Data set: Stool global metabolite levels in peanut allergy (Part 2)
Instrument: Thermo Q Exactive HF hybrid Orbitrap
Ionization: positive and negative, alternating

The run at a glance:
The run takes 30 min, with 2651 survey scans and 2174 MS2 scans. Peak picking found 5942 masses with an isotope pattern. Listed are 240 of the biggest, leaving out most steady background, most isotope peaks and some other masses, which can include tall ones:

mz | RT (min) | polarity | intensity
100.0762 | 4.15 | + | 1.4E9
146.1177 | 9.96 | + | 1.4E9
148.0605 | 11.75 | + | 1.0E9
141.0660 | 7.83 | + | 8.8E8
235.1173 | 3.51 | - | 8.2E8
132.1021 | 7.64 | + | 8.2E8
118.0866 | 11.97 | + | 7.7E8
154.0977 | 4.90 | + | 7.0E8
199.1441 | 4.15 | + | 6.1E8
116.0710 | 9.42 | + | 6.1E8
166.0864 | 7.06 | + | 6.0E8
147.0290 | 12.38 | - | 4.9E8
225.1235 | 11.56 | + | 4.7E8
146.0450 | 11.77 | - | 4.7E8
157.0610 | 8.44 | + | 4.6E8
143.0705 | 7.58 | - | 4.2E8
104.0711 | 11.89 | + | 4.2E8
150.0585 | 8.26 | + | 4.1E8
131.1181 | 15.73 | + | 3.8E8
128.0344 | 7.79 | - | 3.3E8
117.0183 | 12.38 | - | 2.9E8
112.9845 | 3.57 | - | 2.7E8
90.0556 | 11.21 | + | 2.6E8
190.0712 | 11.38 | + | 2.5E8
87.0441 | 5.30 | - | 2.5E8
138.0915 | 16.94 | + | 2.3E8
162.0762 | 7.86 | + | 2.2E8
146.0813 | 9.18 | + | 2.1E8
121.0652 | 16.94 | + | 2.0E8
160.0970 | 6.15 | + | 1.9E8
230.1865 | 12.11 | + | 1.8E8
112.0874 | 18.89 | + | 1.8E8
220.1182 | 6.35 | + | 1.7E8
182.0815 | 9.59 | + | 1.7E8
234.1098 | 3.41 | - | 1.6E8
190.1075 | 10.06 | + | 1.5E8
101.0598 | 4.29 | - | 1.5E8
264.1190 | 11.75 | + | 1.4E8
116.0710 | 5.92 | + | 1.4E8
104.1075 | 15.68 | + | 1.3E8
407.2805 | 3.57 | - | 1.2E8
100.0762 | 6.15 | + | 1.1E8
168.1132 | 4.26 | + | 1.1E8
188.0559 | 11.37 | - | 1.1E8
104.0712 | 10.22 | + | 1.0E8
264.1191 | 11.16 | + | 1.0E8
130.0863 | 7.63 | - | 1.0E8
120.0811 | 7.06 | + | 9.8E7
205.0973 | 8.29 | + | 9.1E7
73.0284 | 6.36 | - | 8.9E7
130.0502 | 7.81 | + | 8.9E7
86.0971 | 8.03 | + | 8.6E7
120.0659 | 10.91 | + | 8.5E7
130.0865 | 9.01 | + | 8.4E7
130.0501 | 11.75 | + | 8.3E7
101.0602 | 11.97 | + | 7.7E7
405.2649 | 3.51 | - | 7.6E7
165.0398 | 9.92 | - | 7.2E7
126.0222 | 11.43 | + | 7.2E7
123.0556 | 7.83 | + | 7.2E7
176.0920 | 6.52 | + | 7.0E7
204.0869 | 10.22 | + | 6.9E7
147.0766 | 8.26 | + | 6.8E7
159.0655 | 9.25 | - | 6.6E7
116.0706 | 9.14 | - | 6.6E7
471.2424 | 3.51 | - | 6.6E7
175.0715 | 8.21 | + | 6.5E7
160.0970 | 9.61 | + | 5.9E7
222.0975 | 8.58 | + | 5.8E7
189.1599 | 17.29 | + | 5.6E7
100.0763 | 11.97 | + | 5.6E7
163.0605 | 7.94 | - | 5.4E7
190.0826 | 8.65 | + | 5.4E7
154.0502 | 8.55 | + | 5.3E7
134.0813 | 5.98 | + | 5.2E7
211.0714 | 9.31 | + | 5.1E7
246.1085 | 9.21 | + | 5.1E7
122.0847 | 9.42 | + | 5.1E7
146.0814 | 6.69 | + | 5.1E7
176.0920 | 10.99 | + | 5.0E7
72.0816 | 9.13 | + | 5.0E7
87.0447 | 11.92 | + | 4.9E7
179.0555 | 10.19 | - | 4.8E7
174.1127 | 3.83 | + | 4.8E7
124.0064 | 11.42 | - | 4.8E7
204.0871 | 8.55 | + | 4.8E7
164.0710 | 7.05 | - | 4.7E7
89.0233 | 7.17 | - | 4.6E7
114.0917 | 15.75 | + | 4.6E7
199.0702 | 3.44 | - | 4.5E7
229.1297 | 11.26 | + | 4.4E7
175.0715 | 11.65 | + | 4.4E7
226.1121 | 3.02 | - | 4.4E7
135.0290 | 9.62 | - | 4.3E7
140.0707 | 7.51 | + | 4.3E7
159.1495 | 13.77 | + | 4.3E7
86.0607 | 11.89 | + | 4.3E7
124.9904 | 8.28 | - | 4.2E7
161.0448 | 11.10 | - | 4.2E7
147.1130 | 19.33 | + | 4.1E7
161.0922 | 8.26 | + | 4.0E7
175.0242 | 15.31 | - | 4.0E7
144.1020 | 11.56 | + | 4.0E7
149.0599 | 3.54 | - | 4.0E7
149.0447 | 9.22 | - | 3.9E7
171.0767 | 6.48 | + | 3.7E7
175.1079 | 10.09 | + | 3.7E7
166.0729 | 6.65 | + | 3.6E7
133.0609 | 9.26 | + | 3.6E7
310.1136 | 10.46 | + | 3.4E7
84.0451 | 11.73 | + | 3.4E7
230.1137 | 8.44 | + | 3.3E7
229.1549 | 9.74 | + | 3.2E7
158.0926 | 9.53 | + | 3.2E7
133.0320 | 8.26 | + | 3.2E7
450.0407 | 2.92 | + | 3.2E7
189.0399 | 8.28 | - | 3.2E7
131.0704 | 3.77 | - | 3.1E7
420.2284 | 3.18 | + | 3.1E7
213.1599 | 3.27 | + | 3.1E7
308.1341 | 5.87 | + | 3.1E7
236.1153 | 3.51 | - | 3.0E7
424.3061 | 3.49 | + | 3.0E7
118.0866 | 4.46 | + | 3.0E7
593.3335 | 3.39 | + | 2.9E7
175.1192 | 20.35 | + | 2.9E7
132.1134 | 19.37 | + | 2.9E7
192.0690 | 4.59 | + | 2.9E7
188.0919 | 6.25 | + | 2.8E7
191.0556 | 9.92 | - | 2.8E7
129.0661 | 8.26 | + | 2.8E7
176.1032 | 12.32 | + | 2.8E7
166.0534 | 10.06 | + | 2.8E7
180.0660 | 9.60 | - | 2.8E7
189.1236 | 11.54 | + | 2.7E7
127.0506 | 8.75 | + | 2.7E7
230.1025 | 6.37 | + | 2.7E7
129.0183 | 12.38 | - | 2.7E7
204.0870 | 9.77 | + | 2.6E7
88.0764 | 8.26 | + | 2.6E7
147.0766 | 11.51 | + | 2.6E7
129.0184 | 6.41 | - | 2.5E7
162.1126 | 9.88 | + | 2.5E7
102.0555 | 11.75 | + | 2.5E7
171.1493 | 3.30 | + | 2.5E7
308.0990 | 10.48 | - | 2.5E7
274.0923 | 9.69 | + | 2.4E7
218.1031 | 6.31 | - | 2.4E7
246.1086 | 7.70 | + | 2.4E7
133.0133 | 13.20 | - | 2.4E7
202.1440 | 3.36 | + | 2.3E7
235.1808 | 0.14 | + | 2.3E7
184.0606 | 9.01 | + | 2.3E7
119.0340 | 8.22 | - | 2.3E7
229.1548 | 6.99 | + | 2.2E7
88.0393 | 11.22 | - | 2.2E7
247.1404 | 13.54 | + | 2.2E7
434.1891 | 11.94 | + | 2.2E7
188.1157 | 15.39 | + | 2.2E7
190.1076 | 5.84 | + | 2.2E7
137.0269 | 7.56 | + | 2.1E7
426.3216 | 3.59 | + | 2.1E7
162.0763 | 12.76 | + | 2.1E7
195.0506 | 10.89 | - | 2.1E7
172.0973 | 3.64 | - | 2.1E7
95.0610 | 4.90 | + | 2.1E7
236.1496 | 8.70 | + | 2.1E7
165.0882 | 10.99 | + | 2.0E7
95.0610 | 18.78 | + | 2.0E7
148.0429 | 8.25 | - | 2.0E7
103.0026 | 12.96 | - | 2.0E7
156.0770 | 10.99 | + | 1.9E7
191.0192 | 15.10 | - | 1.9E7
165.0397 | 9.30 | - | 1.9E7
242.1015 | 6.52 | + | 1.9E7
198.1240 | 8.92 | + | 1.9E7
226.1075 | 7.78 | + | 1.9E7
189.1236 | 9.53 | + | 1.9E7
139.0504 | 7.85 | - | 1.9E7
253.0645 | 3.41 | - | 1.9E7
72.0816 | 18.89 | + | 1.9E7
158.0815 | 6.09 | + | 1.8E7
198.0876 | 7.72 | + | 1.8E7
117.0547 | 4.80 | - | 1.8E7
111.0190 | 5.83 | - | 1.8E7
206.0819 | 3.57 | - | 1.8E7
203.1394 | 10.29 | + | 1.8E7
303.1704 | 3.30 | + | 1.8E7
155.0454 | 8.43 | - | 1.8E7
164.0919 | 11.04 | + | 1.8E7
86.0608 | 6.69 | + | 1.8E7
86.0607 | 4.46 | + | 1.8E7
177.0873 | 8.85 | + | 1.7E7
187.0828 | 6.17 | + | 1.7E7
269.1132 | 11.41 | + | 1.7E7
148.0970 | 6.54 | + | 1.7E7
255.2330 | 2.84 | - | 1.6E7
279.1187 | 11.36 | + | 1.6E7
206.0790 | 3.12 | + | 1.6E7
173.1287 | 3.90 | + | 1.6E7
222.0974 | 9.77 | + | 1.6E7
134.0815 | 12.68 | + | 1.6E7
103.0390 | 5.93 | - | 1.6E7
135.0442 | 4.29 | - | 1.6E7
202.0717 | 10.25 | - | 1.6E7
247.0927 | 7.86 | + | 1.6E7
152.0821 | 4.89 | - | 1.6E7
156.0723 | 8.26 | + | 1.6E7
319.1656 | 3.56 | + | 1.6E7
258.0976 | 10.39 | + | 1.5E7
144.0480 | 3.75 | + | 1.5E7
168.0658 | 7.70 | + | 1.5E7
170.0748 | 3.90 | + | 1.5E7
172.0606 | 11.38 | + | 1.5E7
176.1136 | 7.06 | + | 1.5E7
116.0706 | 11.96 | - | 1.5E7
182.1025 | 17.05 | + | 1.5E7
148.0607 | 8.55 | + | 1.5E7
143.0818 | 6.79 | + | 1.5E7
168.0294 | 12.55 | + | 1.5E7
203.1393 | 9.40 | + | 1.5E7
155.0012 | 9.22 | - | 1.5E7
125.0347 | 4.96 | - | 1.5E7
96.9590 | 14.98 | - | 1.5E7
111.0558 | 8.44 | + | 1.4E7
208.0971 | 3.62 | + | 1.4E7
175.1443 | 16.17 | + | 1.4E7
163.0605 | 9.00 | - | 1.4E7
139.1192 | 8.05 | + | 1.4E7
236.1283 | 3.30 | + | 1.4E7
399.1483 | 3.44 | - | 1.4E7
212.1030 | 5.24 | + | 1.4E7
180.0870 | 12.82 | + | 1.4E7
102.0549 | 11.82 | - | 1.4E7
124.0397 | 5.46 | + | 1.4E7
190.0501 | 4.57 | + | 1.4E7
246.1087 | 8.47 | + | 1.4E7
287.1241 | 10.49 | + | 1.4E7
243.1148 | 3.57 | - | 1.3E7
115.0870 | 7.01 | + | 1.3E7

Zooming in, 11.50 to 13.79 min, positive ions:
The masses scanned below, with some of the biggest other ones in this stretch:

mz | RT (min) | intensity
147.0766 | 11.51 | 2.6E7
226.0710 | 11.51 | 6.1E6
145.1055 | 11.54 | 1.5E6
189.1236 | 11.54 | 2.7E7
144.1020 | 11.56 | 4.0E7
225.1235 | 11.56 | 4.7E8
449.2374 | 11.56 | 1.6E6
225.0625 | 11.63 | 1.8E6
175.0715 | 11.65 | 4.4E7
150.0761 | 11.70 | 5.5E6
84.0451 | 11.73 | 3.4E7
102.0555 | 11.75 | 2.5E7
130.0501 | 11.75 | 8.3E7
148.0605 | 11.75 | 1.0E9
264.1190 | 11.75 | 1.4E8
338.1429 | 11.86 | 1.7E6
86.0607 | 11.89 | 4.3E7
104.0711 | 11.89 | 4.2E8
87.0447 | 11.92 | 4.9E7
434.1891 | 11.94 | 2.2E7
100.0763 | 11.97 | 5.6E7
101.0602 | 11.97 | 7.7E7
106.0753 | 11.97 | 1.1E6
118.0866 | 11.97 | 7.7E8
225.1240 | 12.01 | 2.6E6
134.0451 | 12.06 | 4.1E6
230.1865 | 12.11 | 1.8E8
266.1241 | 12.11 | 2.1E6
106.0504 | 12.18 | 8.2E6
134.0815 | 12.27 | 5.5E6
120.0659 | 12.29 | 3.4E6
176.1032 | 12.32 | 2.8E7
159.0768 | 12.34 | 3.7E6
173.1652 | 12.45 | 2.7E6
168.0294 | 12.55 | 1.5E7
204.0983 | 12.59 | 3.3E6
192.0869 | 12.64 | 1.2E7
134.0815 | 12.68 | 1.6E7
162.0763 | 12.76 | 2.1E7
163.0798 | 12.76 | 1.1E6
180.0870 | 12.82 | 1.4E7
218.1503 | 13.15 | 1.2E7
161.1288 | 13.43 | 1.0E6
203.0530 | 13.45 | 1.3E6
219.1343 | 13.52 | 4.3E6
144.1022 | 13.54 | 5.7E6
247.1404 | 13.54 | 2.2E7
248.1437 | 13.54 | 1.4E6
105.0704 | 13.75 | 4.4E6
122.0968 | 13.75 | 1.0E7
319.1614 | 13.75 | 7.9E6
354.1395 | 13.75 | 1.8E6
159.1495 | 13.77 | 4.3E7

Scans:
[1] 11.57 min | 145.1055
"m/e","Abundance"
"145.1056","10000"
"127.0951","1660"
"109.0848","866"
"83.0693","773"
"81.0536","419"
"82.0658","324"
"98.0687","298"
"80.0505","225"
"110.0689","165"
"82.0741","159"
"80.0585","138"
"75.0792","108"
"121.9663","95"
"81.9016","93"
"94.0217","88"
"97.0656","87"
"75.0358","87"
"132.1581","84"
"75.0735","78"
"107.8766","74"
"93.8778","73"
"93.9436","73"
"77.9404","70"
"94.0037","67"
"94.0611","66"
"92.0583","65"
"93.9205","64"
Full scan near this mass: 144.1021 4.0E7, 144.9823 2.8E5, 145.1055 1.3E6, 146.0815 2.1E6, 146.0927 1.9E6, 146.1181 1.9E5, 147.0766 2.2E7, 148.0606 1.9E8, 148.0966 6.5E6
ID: Precursor loses H2O to 127.0951, 2 H2O to 109.0848.

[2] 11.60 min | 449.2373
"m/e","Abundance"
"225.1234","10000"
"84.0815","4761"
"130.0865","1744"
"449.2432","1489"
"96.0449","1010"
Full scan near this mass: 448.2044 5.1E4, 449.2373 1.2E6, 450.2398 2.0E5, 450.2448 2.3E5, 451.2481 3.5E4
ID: Possibly a dimer of the ion at 225.1234. Fragments with one fitting formula: 96.0449 C5H6NO+, 84.0815 C5H10N+.

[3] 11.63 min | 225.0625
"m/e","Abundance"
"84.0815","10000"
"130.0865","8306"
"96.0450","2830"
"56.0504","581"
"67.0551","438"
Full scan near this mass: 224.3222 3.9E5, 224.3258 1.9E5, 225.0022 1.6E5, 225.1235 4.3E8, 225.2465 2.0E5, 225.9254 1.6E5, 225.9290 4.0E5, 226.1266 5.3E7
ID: Fragments with one fitting formula: 96.0450 C5H6NO+, 84.0815 C5H10N+, 56.0504 C3H6N+. Ranked ion formulas (unconfirmed): C6H14N2O5P+ 0.20. The spectrum may be mixed.

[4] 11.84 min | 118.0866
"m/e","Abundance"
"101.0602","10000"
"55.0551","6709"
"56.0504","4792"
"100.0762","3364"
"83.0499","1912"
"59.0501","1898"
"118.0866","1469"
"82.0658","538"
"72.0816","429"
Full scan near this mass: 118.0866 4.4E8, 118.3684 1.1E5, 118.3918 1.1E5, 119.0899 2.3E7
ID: [M+H]+ of C5H11NO2. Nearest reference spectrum 5-aminopentanoate, NCCCCC(=O)O; the fit is partial, so an isomer is as likely. The spectrum does not separate it from 3-Amino-2,2-dimethylpropanoic acid (CC(C)(CN)C(=O)O).
Assigned peaks:
118.0866 C5H12NO2+ precursor
101.0602 C5H9O2+ (loss of NH3)
100.0762 C5H10NO+ (loss of H2O)
83.0499 C5H7O+ (loss of H2O + NH3)
82.0658 C5H8N+ (loss of 2 H2O)
72.0816 C4H10N+ (loss of CH2O2)
59.0501 C3H7O+ (loss of C2H5NO)
56.0504 C3H6N+ (loss of C2H6O2)
55.0551 C4H7+ (loss of CH5NO2)

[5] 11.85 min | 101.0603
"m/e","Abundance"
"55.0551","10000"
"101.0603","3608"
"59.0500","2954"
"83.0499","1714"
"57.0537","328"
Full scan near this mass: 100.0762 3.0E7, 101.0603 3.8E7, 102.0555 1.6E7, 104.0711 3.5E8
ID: Appears at about the same time as scan 4, and together they fit one molecule, C5H11NO2, as [M+H]+ there and [M+H-NH3]+ here. That would make the ion C5H9O2+.
Assigned peaks:
101.0603 C5H9O2+ precursor
83.0499 C5H7O+ (loss of H2O)
59.0500 C3H7O+ (loss of C2H2O)
55.0551 C4H7+ (loss of CH2O2)

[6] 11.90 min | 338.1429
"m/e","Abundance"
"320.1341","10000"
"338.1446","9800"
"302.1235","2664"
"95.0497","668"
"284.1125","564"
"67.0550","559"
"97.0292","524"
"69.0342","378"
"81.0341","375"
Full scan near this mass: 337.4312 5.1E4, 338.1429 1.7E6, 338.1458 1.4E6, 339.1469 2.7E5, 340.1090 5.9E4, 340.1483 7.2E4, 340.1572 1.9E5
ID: Likely formula C13H23NO9 ([M+H]+, ion C13H24NO9+). (p = 0.82). Likely class: Organooxygen compounds.
Assigned peaks:
338.1446 C13H24NO9+ precursor
320.1341 C13H22NO8+ (loss of H2O)
302.1235 C13H20NO7+ (loss of 2 H2O)
284.1125 C13H18NO6+ (loss of 3 H2O)
97.0292 C5H5O2+
95.0497 C6H7O+
67.0550 C5H7+
Possible structures for C13H23NO9 [M+H]+ (probability):
O=CC(NC1C=C(CO)C(O)C(O)C1O)C(O)C(O)C(O)CO 9%
OCC1=CC(NC2C(O)C(O)COC2(O)CO)C(O)C(O)C1O 4%
OCC1=CC(NC2OC(CO)C(O)C(O)C2O)C(O)C(O)C1O (in silico) 4%
OCC1=CC(NCC2OC(O)C(O)C(O)C2O)C(O)C(O)C1O (in silico) 3%
not listed 80%

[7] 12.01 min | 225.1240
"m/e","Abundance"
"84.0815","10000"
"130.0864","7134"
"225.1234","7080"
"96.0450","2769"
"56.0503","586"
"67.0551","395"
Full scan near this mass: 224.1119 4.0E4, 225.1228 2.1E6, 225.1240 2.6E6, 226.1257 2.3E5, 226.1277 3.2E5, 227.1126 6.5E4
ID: Ion formula C11H17N2O3+; adduct and structure open. (p = 1.00). Likely class: Carboxylic acids and derivatives.
Assigned peaks:
225.1234 C11H17N2O3+ precursor
130.0864 C6H12NO2+ (loss of C5H5NO)
96.0450 C5H6NO+
84.0815 C5H10N+
56.0503 C3H6N+

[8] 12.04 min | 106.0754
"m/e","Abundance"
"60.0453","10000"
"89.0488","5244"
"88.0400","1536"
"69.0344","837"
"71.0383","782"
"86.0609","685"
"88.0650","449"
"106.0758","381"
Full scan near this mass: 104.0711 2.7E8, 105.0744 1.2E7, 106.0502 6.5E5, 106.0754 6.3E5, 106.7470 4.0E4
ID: Precursor loses NH3 to 89.0488. Fragments with one fitting formula: 60.0453 C2H6NO+. The spectrum may be mixed.

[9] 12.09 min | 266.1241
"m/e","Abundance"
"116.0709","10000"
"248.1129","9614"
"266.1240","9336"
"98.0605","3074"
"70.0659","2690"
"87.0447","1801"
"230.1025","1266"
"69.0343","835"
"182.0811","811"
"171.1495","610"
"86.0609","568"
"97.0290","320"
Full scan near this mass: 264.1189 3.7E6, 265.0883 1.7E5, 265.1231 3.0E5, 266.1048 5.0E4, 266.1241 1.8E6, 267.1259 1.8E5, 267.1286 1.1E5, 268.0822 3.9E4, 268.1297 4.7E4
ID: [M+H]+ of C10H19NO7; a weak lead is 1-[(3-carboxypropyl)amino]-1-deoxy-fructofuranose, O=C(O)CCCNCC1(O)OC(CO)C(O)C1O or something close to it. (p = 0.50).
Assigned peaks:
266.1240 C10H20NO7+ precursor
248.1129 C10H18NO6+ (loss of H2O)
230.1025 C10H16NO5+ (loss of 2 H2O)
182.0811 C9H12NO3+
116.0709 C5H10NO2+
98.0605 C5H8NO+
87.0447 C4H7O2+
86.0609 C4H8NO+
70.0659 C4H8N+
69.0343 C4H5O+
Possible structures for C10H19NO7 [M+H]+ (probability):
1-[(3-carboxypropyl)amino]-1-deoxy-fructofuranose, O=C(O)CCCNCC1(O)OC(CO)C(O)C1O 37%
O=C(O)CCCNCC1(O)OCC(O)C(O)C1O 3%
not listed 60%

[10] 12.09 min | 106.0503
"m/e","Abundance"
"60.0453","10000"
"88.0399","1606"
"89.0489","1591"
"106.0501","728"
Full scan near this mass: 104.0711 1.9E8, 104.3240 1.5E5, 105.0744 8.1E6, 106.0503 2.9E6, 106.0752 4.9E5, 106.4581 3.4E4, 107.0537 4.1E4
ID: C3H7NO3, seen as [M+H]+; assigned to SERINE, NC(CO)C(=O)O. (p = 0.91).
Assigned peaks:
106.0501 C3H8NO3+ precursor
88.0399 C3H6NO2+ (loss of H2O)
60.0453 C2H6NO+ (loss of CH2O2)
Possible structures for C3H7NO3 [M+H]+ (probability):
SERINE, NC(CO)C(=O)O 91%
not listed 9%

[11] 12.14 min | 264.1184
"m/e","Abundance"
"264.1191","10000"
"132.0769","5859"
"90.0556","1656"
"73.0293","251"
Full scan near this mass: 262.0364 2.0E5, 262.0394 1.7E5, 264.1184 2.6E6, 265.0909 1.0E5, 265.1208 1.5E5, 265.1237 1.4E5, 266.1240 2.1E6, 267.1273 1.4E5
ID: Likely formula C9H17N3O6 ([M+H]+, ion C9H18N3O6+). (p = 0.93). Likely class: Carboxylic acids and derivatives.
Assigned peaks:
264.1191 C9H18N3O6+ precursor
132.0769 C4H10N3O2+
90.0556 C3H8NO2+
73.0293 C3H5O2+
Possible structures for C9H17N3O6 [M+H]+ (probability):
Creatine riboside, CN(CC(=O)O)C(N)=NC1OC(CO)C(O)C1O 35%
CN(CC(=O)OC1OCC(O)C(O)C1O)C(=N)N (in silico) 3%
not listed 62%

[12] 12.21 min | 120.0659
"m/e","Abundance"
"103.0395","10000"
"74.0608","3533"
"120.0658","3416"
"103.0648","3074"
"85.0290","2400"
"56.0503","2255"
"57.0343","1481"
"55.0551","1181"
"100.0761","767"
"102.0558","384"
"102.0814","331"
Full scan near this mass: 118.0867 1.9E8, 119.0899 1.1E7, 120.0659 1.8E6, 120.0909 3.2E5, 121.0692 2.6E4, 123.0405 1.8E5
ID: Ion formula C4H10NO3+; adduct and structure open. (p = 1.00).
Assigned peaks:
120.0658 C4H10NO3+ precursor
103.0395 C4H7O3+ (loss of NH3)
85.0290 C4H5O2+ (loss of H2O + NH3)
74.0608 C3H8NO+ (loss of CH2O2)
57.0343 C3H5O+ (loss of CH5NO2)
56.0503 C3H6N+ (loss of CH2O2 + H2O)
Possible structures for C4H9NO3 [M+H]+ (probability):
2-hydroxy-4-aminobutanoate, NCCC(O)C(=O)O 10%
not listed 90%

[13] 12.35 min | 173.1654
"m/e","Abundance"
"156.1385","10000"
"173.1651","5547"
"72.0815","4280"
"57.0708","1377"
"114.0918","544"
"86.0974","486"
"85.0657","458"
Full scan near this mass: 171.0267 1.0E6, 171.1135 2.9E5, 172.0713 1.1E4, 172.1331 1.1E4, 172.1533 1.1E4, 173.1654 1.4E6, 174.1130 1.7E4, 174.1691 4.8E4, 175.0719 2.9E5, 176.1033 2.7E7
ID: Likely formula C9H20N2O ([M+H]+, ion C9H21N2O+). (p = 0.99).
Assigned peaks:
173.1651 C9H21N2O+ precursor
156.1385 C9H18NO+ (loss of NH3)
114.0918 C6H12NO+ (loss of C3H9N)
86.0974 C5H12N+ (loss of C4H9NO)
85.0657 C5H9O+ (loss of C4H12N2)
72.0815 C4H10N+
57.0708 C4H9+

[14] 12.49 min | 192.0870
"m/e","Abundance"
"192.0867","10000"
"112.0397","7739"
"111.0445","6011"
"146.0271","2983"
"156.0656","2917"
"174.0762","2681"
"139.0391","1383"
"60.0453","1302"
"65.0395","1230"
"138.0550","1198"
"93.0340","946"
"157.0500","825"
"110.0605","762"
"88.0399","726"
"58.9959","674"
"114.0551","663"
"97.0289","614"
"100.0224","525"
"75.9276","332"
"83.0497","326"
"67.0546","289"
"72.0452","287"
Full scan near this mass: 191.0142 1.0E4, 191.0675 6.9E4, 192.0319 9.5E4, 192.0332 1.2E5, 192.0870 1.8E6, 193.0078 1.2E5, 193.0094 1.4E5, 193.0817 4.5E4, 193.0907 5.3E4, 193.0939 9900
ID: Likely formula C7H13NO5 ([M+H]+, ion C7H14NO5+). (p = 0.83).
Assigned peaks:
192.0867 C7H14NO5+ precursor
174.0762 C7H12NO4+ (loss of H2O)
157.0500 C7H9O4+ (loss of H2O + NH3)
156.0656 C7H10NO3+ (loss of 2 H2O)
139.0391 C7H7O3+ (loss of 2 H2O + NH3)
138.0550 C7H8NO2+ (loss of 3 H2O)
114.0551 C5H8NO2+ (loss of C2H6O3)
112.0397 C5H6NO2+
111.0445 C6H7O2+
110.0605 C6H8NO+
97.0289 C5H5O2+
93.0340 C6H5O+
88.0399 C3H6NO2+
83.0497 C5H7O+
65.0395 C5H5+
60.0453 C2H6NO+
Possible structures for C7H13NO5 [M+H]+ (probability):
1,3,4,5-tetrahydroxycyclohexane-1-carboxamide, NC(=O)C1(O)CC(O)C(O)C(O)C1 6%
3-amino-1,4,5-trihydroxycyclohexane-1-carboxylic acid, NC1CC(O)(C(=O)O)CC(O)C1O (in silico) 4%
not listed 90%

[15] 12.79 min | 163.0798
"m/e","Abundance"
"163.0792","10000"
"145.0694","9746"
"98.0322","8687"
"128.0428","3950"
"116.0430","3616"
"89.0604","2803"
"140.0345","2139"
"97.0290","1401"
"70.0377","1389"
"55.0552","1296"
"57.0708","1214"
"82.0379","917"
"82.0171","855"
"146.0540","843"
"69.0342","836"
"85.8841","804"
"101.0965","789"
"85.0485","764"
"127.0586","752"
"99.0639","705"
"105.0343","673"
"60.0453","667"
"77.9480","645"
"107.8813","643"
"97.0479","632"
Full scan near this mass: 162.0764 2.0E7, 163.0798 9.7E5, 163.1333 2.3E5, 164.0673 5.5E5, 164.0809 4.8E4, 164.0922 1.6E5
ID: Ion formula C6H12NO4+; adduct and structure open. The selected precursor is its M+1 isotope peak.

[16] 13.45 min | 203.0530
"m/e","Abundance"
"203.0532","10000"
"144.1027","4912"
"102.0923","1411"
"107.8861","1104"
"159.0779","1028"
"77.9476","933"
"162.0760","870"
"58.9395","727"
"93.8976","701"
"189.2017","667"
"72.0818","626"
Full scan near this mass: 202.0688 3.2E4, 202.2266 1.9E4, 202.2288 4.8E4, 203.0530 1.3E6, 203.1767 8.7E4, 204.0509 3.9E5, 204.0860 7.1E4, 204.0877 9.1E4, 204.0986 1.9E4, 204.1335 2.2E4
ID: Unassigned.

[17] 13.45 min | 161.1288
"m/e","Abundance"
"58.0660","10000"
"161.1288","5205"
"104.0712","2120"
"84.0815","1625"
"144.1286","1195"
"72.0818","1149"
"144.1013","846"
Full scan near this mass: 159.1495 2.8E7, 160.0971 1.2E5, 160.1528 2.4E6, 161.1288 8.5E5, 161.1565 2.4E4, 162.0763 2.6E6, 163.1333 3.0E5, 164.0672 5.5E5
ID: Ion formula C7H17N2O2+; adduct and structure open. (p = 1.00). Likely class: Carboxylic acids and derivatives.
Assigned peaks:
161.1288 C7H17N2O2+ precursor
144.1013 C7H14NO2+ (loss of NH3)
104.0712 C4H10NO2+ (loss of C3H7N)
84.0815 C5H10N+ (loss of C2H7NO2)
72.0818 C4H10N+ (loss of C3H7NO2)
58.0660 C3H8N+

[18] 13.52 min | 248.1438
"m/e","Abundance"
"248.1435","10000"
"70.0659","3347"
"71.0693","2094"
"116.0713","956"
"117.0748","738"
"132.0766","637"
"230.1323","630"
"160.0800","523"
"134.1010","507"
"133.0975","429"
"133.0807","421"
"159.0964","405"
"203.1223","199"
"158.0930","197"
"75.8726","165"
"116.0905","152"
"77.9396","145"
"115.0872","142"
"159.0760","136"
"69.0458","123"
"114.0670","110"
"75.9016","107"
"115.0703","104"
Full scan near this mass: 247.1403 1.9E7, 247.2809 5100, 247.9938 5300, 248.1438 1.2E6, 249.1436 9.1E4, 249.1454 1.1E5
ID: Likely formula C9H18N4O4 ([M+H]+, ion C9H19N4O4+). The selected precursor is its M+1 isotope peak. (p = 0.80)

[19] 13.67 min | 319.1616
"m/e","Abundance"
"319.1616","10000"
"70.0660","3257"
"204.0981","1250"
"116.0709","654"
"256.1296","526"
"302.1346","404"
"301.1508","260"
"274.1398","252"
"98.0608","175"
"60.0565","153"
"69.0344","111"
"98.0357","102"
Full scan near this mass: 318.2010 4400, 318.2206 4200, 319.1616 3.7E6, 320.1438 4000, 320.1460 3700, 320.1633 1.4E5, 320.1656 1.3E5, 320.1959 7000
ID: Likely formula C12H22N4O6 ([M+H]+, ion C12H23N4O6+). (p = 0.81).
Assigned peaks:
319.1616 C12H23N4O6+ precursor
302.1346 C12H20N3O6+ (loss of NH3)
301.1508 C12H21N4O5+ (loss of H2O)
274.1398 C11H20N3O5+ (loss of CH3NO)
256.1296 C11H18N3O4+ (loss of CH5NO2)
204.0981 C7H14N3O4+
116.0709 C5H10NO2+
98.0608 C5H8NO+
70.0660 C4H8N+
Possible structures for C12H22N4O6 [M+H]+ (probability):
Imidazolone A, NC(CCCN=C1NC(=O)C(CC(O)C(O)CO)N1)C(=O)O 11%
NC1=NC(CC(O)C(O)CO)C(=O)N1CCCC(N)C(=O)O 10%
NC(CCCN=C1NC(C(=O)O)CC(C(O)CO)N1)C(=O)O (in silico) 3%
NC(CCCN=C1NCC(C(=O)C(O)C(O)CO)N1)C(=O)O (in silico) 3%
not listed 73%

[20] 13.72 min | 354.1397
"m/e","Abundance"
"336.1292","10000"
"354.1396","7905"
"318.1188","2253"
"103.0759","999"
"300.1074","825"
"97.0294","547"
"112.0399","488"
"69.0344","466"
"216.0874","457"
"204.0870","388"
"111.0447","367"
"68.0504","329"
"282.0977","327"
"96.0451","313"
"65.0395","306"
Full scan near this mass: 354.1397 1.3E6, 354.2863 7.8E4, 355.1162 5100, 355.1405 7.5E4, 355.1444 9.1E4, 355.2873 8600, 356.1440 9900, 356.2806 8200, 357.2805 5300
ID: Best ion formula, uncertain: C13H24NO10+. (p = 0.89).
Assigned peaks:
354.1396 C13H24NO10+ precursor
336.1292 C13H22NO9+ (loss of H2O)
318.1188 C13H20NO8+ (loss of 2 H2O)
300.1074 C13H18NO7+ (loss of 3 H2O)
216.0874 C9H14NO5+
112.0399 C5H6NO2+
103.0759 C5H11O2+
97.0294 C5H5O2+
69.0344 C4H5O+

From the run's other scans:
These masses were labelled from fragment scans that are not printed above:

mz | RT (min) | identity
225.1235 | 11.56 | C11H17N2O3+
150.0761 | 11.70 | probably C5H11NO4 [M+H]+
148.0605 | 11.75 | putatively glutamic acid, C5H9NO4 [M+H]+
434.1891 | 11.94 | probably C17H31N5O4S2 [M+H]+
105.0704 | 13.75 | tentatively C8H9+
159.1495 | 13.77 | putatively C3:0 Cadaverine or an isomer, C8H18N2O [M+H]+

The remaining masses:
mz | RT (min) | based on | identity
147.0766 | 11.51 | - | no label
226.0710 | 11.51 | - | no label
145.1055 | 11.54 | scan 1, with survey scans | probably an isotope peak of 144.1020
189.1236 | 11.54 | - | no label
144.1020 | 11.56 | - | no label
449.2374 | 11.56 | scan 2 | no label
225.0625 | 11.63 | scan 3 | no label
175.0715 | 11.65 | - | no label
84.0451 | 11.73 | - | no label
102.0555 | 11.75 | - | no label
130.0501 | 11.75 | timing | probably [M+H-H2O]+ of the molecule that gives 148.0605 (putatively glutamic acid)
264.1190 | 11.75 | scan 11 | probably C9H17N3O6 [M+H]+
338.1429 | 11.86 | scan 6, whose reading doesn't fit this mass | no label
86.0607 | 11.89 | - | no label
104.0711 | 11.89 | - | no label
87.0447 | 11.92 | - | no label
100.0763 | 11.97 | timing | probably [M+H-H2O]+ of the molecule that gives 118.0866 (tentatively 5-aminopentanoate or an isomer)
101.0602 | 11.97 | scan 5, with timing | probably [M+H-NH3]+ of the molecule that gives 118.0866 (tentatively 5-aminopentanoate or an isomer)
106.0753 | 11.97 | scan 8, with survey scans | probably an isotope peak of 104.0711
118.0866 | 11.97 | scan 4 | tentatively 5-aminopentanoate or an isomer, C5H11NO2 [M+H]+
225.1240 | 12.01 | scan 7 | C11H17N2O3+
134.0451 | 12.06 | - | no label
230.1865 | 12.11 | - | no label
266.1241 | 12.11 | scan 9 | tentatively 1-[(3-carboxypropyl)amino]-1-deoxy-fructofuranose or an isomer, C10H19NO7 [M+H]+
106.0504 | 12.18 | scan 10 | SERINE, C3H7NO3 [M+H]+
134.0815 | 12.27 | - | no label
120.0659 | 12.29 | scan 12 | C4H10NO3+
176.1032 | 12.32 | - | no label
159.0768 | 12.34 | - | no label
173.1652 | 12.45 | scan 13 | probably C9H20N2O [M+H]+
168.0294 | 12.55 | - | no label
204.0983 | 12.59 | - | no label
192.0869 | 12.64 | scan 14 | probably C7H13NO5 [M+H]+
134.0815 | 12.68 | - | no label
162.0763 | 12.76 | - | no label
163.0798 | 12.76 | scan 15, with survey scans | probably an isotope peak of 162.0763
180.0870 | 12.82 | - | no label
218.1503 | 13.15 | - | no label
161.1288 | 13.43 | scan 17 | C7H17N2O2+
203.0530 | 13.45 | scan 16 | no label
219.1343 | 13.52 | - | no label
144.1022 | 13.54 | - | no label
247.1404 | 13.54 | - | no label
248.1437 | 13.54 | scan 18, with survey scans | probably an isotope peak of 247.1404
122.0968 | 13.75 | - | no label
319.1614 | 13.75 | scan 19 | probably C12H22N4O6 [M+H]+
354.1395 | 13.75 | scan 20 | tentatively C13H24NO10+

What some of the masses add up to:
- At 11.75 min, 2 masses probably come from one molecule, putatively glutamic acid (C5H9NO4): 148.0605 [M+H]+ and 130.0501 [M+H-H2O]+.
- At 11.97 min, 3 masses probably come from one molecule, tentatively 5-aminopentanoate or an isomer (C5H11NO2): 118.0866 [M+H]+, 100.0763 [M+H-H2O]+ and 101.0602 [M+H-NH3]+.